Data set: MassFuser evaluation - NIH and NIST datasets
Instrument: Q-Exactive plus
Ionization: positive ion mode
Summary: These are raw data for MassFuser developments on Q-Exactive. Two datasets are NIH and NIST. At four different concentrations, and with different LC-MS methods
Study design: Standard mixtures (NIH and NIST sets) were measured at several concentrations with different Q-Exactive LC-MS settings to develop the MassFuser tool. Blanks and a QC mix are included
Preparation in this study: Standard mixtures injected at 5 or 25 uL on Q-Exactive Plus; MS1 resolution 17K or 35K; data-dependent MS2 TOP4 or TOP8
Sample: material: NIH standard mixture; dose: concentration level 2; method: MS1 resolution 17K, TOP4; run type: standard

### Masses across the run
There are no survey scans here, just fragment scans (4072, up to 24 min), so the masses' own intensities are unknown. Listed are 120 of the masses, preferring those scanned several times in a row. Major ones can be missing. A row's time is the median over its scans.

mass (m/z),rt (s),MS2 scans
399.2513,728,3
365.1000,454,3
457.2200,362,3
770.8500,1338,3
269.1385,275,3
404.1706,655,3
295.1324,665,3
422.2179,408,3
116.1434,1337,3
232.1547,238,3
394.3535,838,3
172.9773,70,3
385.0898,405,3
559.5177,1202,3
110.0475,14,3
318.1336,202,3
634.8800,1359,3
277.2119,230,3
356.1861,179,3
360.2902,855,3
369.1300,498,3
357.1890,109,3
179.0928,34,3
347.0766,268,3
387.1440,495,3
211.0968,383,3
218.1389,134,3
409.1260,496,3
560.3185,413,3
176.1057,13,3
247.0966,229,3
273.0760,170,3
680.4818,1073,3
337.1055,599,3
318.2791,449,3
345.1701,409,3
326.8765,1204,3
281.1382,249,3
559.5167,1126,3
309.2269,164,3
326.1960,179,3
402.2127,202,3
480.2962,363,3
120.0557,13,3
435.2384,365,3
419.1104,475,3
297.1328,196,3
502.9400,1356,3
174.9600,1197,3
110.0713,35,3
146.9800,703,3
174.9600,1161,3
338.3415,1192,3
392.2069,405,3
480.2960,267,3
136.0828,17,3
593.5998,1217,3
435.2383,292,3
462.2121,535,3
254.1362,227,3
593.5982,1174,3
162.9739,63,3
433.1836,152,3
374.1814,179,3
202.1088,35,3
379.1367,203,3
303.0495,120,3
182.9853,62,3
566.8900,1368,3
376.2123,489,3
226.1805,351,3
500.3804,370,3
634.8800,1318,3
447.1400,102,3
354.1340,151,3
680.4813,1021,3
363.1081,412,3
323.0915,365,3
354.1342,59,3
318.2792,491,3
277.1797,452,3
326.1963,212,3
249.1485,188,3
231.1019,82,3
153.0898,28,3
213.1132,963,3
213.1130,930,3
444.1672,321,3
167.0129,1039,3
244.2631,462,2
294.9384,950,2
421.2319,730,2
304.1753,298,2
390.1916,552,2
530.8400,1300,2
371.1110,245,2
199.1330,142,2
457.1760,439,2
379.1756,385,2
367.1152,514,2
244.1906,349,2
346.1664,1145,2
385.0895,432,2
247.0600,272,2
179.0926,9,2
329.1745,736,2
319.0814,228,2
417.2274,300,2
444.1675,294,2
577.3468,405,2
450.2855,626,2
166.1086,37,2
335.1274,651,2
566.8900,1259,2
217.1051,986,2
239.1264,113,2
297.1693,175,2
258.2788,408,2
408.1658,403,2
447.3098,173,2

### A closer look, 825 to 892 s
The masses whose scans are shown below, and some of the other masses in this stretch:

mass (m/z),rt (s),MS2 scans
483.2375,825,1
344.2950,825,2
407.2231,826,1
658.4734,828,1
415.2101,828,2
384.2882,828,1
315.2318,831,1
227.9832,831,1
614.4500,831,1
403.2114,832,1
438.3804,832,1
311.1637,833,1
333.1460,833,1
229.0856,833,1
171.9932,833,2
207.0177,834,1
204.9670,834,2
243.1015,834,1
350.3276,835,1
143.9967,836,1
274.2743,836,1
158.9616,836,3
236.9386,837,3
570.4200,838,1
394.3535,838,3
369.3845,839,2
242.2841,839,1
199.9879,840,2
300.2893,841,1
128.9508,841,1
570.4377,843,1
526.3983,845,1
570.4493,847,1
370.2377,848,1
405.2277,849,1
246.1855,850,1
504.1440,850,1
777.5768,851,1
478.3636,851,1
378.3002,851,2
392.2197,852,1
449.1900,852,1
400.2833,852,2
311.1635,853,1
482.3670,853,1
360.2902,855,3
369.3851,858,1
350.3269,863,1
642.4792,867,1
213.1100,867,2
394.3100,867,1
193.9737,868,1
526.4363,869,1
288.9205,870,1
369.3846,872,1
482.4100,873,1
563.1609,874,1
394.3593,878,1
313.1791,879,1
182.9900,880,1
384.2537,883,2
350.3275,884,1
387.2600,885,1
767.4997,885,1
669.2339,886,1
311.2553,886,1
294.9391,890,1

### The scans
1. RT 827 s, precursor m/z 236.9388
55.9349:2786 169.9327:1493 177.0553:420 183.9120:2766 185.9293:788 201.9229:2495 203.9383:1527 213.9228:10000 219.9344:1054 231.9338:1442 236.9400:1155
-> Reads as inorganic or metal-containing ion.

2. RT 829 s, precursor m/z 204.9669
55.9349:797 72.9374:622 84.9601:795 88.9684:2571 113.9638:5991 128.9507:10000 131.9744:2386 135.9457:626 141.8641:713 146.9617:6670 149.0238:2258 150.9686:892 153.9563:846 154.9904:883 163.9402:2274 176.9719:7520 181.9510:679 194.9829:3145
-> Reads as inorganic or metal-containing ion.

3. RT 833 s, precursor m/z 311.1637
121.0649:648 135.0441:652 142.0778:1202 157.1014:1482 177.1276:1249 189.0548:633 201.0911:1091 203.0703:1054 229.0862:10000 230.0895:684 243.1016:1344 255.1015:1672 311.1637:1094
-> [M+H]+, C20H22O3, C=CC1(C)CC(C=C(C)C)Oc2c1c(=O)oc1cccc(C)c21, 4-ethenyl-4,10-dimethyl-2-(2-methylprop-1-enyl)-2,3-dihydropyrano[3,2-c]chromen-5-one [level 2].
Annotated peaks: 121.0649 C8H9O+; 135.0441 C8H7O2+; 142.0778 C11H10+•; 157.1014 C12H13+; 177.1276 C12H17O+; 189.0548 C11H9O3+; 201.0911 C13H13O2+; 203.0703 C12H11O3+; 229.0862 C14H13O3+ loss of C6H10; 243.1016 C15H15O3+ loss of C5H8; 255.1015 C16H15O3+ (piece *C1CC(C)(C=C)c2c(c3c(C)cccc3oc2=O)O1); 311.1637 precursor

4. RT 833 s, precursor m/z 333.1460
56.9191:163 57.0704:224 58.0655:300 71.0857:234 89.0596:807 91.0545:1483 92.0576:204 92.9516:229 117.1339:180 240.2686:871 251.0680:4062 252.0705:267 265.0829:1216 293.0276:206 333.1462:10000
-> Appears at about the same time as scan 3, and the two masses fit one molecule, C20H22O3, as [M+H]+ there and [M+Na]+ here. From this scan alone: [M+Na]+ of C20H22O3, probably C=CC1(C)CC(C=C(C)C)Oc2c1c(=O)oc1cccc(C)c21.
Ranked candidates for C20H22O3 [M+Na]+: C=CC1(C)CC(C=C(C)C)Oc2c1c(=O)oc1cccc(C)c21: 0.71; C=CC1(CCC=C(C)C)COc2c1c(=O)oc1cccc(C)c21: 0.07; something else: 0.22
Annotated peaks: 57.0704 C4H9+ (piece *C=C(C)C); 71.0857 C5H11+; 91.0545 C7H7+; 251.0680 C14H12NaO3+ loss of C6H10; 265.0829 C15H14NaO3+ loss of C5H8; 333.1462 precursor

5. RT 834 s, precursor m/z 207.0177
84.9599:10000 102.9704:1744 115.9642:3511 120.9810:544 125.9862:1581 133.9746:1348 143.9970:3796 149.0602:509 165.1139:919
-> Reads as inorganic or metal-containing ion.

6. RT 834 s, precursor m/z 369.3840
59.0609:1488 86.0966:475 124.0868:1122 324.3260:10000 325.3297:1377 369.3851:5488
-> Likely Stearamidopropyl dimethylamine, CCCCCCCCCCCCCCCCCC(=O)NCCCN(C)C or a close isomer (C23H48N2O, [M+H]+). Class: Fatty Acyls.
Annotated peaks: 59.0609 C2H7N2+; 86.0966 C5H12N+; 324.3260 C21H42NO+ loss of C2H7N; 369.3851 precursor

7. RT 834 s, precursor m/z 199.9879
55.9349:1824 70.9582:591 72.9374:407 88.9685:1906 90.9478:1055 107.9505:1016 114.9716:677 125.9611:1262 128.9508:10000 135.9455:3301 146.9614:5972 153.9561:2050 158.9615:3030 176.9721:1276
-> Reads as inorganic or metal-containing ion.

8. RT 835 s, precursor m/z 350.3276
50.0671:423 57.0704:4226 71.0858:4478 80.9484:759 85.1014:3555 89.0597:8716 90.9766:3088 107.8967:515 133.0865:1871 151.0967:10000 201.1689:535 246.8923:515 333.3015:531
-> [M+NH4]+ of C19H40O4; a weak lead is 2-[2-(2-tridecoxyethoxy)ethoxy]ethanol, CCCCCCCCCCCCCOCCOCCOCCO or something close to it.
Annotated peaks: 57.0704 C4H9+; 71.0858 C5H11+; 85.1014 C6H13+; 151.0967 C6H15O4+; 333.3015 C19H41O4+ loss of NH3

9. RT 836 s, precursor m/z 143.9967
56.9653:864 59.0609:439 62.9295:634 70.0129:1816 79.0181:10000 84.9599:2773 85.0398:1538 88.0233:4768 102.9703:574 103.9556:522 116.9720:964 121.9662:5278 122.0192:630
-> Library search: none. No formula scored well. Low-mass fragments fit 79.0181 C5H3O+.

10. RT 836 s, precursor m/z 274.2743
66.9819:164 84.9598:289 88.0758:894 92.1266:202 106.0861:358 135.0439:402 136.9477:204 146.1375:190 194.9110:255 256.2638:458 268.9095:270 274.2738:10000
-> [M+H]+ of C16H35NO2; a weak lead is Lauryldiethanolamine, CCCCCCCCCCCCN(CCO)CCO or something close to it.

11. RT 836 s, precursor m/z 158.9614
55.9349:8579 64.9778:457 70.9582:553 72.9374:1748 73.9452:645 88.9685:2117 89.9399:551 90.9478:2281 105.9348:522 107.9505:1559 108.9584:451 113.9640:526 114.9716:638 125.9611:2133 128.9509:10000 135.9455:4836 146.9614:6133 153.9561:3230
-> Reads as salt cluster ion.

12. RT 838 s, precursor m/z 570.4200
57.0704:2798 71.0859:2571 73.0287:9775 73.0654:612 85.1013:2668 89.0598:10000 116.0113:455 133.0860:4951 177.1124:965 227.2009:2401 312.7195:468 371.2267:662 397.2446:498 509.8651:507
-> Likely formula C28H56O10 ([M+NH4]+, ion C28H60NO10+).
Ranked candidates for C28H56O10 [M+NH4]+: CCCCCCCCCCCC(=O)OCCOCCOCCOCCOCCOCCOCCOCCO: 0.25; something else: 0.75
Annotated peaks: 57.0704 C4H9+; 71.0859 C5H11+; 73.0287 C3H5O2+; 73.0654 C4H9O+; 85.1013 C6H13+; 89.0598 C4H9O2+; 133.0860 C6H13O3+; 177.1124 C8H17O4+; 227.2009 C14H27O2+; 371.2267 C16H35O9+; 397.2446 C18H37O9+

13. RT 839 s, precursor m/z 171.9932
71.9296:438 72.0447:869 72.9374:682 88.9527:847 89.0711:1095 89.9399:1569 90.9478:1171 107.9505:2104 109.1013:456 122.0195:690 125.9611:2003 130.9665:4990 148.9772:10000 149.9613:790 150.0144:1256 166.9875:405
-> Reads as inorganic or metal-containing ion.

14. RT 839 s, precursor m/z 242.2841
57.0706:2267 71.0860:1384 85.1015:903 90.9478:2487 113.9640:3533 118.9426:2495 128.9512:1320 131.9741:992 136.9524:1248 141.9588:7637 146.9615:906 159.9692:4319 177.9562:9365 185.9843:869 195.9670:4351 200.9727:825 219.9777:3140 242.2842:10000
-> Tentative composition C16H36N+. Some main peaks are unassigned, so the spectrum may be mixed.

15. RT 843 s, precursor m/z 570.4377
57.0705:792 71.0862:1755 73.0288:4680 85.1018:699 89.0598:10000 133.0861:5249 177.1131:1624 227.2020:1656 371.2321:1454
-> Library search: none. Formula candidates: C32H60NO7+ 0.78. Under C32H60NO7+: peaks explained: 227.2020 C14H27O2+, 85.1018 C6H13+, 73.0288 C3H5O2+, 71.0862 C5H11+, 57.0705 C4H9+.

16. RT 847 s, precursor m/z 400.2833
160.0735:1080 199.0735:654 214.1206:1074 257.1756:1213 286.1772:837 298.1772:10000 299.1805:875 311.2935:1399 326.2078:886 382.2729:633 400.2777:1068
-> A weak lead: FA 18:3;O2 amide of piperidine, C23H39NO3, [M+Na]+. This ion alone may not settle the call.
Annotated peaks: 160.0735 C8H11NNaO+; 199.0735 C11H12NaO2+; 214.1206 C12H17NNaO+; 257.1756 C15H24NNaO+•; 286.1772 C16H25NNaO2+; 298.1772 C17H25NNaO2+; 326.2078 C19H29NNaO2+ loss of C4H10O; 382.2729 C23H37NNaO2+ loss of H2O

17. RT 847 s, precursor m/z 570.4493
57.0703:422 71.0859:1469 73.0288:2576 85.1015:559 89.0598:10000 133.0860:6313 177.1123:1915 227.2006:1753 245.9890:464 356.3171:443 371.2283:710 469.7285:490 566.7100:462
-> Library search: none. No formula scored well. Low-mass fragments fit 89.0598 C4H9O2+, 85.1015 C6H13+, 73.0288 C3H5O2+, 71.0859 C5H11+.

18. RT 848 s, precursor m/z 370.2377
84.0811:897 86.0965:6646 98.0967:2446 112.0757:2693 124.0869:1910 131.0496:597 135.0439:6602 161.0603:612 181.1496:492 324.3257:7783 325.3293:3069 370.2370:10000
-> Likely formula C23H31NO3 ([M+H]+, ion C23H32NO3+). Class: Benzodioxoles.
Ranked candidates for C23H31NO3 [M+H]+: O=C(C=CCCCCCCC=Cc1ccc2c(c1)OCO2)N1CCCCC1: 0.47; something else: 0.53
Annotated peaks: 84.0811 C5H10N+; 86.0965 C5H12N+; 98.0967 C6H12N+; 112.0757 C6H10NO+; 131.0496 C9H7O+; 135.0439 C8H7O2+; 161.0603 C10H9O2+; 370.2370 precursor

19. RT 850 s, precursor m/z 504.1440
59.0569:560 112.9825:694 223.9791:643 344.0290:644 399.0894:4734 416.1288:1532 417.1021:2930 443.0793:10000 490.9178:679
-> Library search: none. Formula candidates: C23H26N3O8S+ 0.12.

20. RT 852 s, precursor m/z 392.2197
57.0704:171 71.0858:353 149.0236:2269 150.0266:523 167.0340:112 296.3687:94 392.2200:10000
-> Elutes with scan 18, and the two masses fit one molecule, C23H31NO3, as [M+H]+ there and [M+Na]+ here. The ion is then C23H31NNaO3+.
Ranked candidates for C23H31NO3 [M+Na]+: O=C(C=CC=CCCCCCCc1ccc2c(c1)OCO2)N1CCCCC1: 0.24; something else: 0.76
Annotated peaks: 57.0704 C4H9+; 71.0858 C5H11+; 149.0236 C8H5O3+; 392.2200 precursor

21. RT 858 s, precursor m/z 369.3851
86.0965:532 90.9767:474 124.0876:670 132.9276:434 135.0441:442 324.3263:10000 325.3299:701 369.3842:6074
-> Likely Stearamidopropyl dimethylamine, CCCCCCCCCCCCCCCCCC(=O)NCCCN(C)C or a close isomer (C23H48N2O, [M+H]+). Class: Fatty Acyls.
Annotated peaks: 86.0965 C5H12N+; 324.3263 C21H42NO+ loss of C2H7N; 369.3842 precursor

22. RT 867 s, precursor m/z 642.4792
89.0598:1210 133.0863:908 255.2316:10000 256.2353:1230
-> Likely CCCCCCCCCCCCCC(=O)OCCOCCOCCOCCOCCOCCOCCOCCOCCO or a close isomer (C32H64O11, [M+NH4]+). Class: Fatty Acyls.
Annotated peaks: 89.0598 C4H9O2+; 133.0863 C6H13O3+; 255.2316 C16H31O2+

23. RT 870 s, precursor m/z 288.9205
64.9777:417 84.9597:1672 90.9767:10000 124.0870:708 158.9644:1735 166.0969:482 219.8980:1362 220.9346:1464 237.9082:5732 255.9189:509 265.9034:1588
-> Reads as inorganic or metal-containing ion.

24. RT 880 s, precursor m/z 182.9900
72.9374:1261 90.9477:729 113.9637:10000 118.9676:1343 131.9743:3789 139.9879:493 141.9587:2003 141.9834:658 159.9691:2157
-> Reads as inorganic or metal-containing ion.

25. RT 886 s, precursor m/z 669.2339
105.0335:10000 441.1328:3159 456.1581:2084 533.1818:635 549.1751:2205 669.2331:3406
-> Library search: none. Formula candidates: C26H41N2O18+ 0.12.

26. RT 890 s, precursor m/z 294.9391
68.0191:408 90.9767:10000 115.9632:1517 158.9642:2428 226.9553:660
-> Reads as salt cluster ion.

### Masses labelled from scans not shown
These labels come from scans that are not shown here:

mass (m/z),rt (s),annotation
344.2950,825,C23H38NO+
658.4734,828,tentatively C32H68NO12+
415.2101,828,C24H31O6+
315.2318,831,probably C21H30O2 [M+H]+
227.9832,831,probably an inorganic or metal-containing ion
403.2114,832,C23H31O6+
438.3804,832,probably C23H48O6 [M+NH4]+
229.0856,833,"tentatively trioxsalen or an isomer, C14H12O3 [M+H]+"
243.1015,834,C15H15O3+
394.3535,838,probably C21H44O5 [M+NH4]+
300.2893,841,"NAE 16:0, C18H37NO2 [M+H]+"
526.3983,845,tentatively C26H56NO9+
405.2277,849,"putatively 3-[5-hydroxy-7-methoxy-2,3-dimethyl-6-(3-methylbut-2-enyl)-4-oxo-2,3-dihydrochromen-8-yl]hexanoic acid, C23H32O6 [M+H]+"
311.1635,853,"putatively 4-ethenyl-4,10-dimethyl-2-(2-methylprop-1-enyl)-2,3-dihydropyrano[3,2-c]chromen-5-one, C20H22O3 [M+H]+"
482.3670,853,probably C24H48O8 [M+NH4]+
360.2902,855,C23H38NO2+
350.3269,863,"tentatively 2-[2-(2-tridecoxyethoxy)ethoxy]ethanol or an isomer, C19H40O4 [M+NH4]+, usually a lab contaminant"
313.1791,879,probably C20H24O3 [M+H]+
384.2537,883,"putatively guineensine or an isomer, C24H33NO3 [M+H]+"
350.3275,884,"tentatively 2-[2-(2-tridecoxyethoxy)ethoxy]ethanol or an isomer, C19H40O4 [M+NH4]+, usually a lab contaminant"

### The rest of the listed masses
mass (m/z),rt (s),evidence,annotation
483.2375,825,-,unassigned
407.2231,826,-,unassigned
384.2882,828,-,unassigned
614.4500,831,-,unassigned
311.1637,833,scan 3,"putatively 4-ethenyl-4,10-dimethyl-2-(2-methylprop-1-enyl)-2,3-dihydropyrano[3,2-c]chromen-5-one, C20H22O3 [M+H]+"
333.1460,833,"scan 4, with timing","likely C=CC1(C)CC(C=C(C)C)Oc2c1c(=O)oc1cccc(C)c21, C20H22O3 [M+Na]+, though it may just be [M+Na]+ of the molecule that gives 311.1637 (C20H22O3)"
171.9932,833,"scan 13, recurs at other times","probably an inorganic or metal-containing ion (perhaps background, or a peak's tail)"
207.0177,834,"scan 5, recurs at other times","probably an inorganic or metal-containing ion (perhaps background, or a peak's tail)"
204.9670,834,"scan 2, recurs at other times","probably an inorganic or metal-containing ion (perhaps background, or a peak's tail)"
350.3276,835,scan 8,"tentatively 2-[2-(2-tridecoxyethoxy)ethoxy]ethanol or an isomer, C19H40O4 [M+NH4]+, usually a lab contaminant"
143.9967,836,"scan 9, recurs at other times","unassigned (perhaps background, or a peak's tail)"
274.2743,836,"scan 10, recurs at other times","tentatively Lauryldiethanolamine or an isomer, C16H35NO2 [M+H]+, usually a lab contaminant (perhaps background, or a peak's tail)"
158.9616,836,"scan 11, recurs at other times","probably a salt cluster ion (perhaps background, or a peak's tail)"
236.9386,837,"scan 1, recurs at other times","probably an inorganic or metal-containing ion (perhaps background, or a peak's tail)"
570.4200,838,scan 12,probably C28H56O10 [M+NH4]+
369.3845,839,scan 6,"likely Stearamidopropyl dimethylamine or an isomer, C23H48N2O [M+H]+, usually a lab contaminant"
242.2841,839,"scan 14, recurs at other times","tentatively C16H36N+ (the spectrum may be mixed) (perhaps background, or a peak's tail)"
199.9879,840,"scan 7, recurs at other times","probably an inorganic or metal-containing ion (perhaps background, or a peak's tail)"
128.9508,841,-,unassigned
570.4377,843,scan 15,unassigned
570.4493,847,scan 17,unassigned
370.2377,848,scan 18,probably C23H31NO3 [M+H]+
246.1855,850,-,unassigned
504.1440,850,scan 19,unassigned
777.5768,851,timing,probably [2M+Na]+ of the molecule that gives 400.2833 (tentatively FA 18:3;O2 amide of piperidine)
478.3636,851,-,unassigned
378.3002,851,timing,probably [M+H]+ of the molecule that gives 400.2833 (tentatively FA 18:3;O2 amide of piperidine)
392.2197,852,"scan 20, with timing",probably [M+Na]+ of the molecule that gives 370.2377 (C23H31NO3)
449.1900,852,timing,probably [M+2Na-H]+ of the molecule that gives 405.2277 (C23H32O6)
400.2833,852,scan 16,"tentatively FA 18:3;O2 amide of piperidine, C23H39NO3 [M+Na]+"
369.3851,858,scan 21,"likely Stearamidopropyl dimethylamine or an isomer, C23H48N2O [M+H]+, usually a lab contaminant"
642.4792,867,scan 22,"likely CCCCCCCCCCCCCC(=O)OCCOCCOCCOCCOCCOCCOCCOCCOCCO or an isomer, C32H64O11 [M+NH4]+, usually a lab contaminant"
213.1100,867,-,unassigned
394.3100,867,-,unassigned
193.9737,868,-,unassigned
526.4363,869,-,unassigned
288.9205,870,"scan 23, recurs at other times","probably an inorganic or metal-containing ion (perhaps background, or a peak's tail)"
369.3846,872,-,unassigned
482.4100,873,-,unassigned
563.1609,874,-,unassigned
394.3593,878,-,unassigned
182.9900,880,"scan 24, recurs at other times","probably an inorganic or metal-containing ion (perhaps background, or a peak's tail)"
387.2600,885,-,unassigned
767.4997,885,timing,probably [2M+H]+ of the molecule that gives 384.2537 (putatively guineensine or an isomer)
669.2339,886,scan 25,unassigned
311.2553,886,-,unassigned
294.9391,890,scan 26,probably a salt cluster ion

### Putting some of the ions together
- At 848 s, 2 masses probably come from one molecule, C23H31NO3: 370.2377 [M+H]+ and 392.2197 [M+Na]+.
- At 849 s, 2 masses probably come from one molecule, putatively 3-[5-hydroxy-7-methoxy-2,3-dimethyl-6-(3-methylbut-2-enyl)-4-oxo-2,3-dihydrochromen-8-yl]hexanoic acid (C23H32O6): 405.2277 [M+H]+ and 449.1900 [M+2Na-H]+.
- At 852 s, 3 masses probably come from one molecule, tentatively FA 18:3;O2 amide of piperidine (C23H39NO3): 400.2833 [M+Na]+, 378.3002 [M+H]+ and 777.5768 [2M+Na]+.
- At 883 s, 2 masses probably come from one molecule, putatively guineensine or an isomer (C24H33NO3): 384.2537 [M+H]+ and 767.4997 [2M+H]+.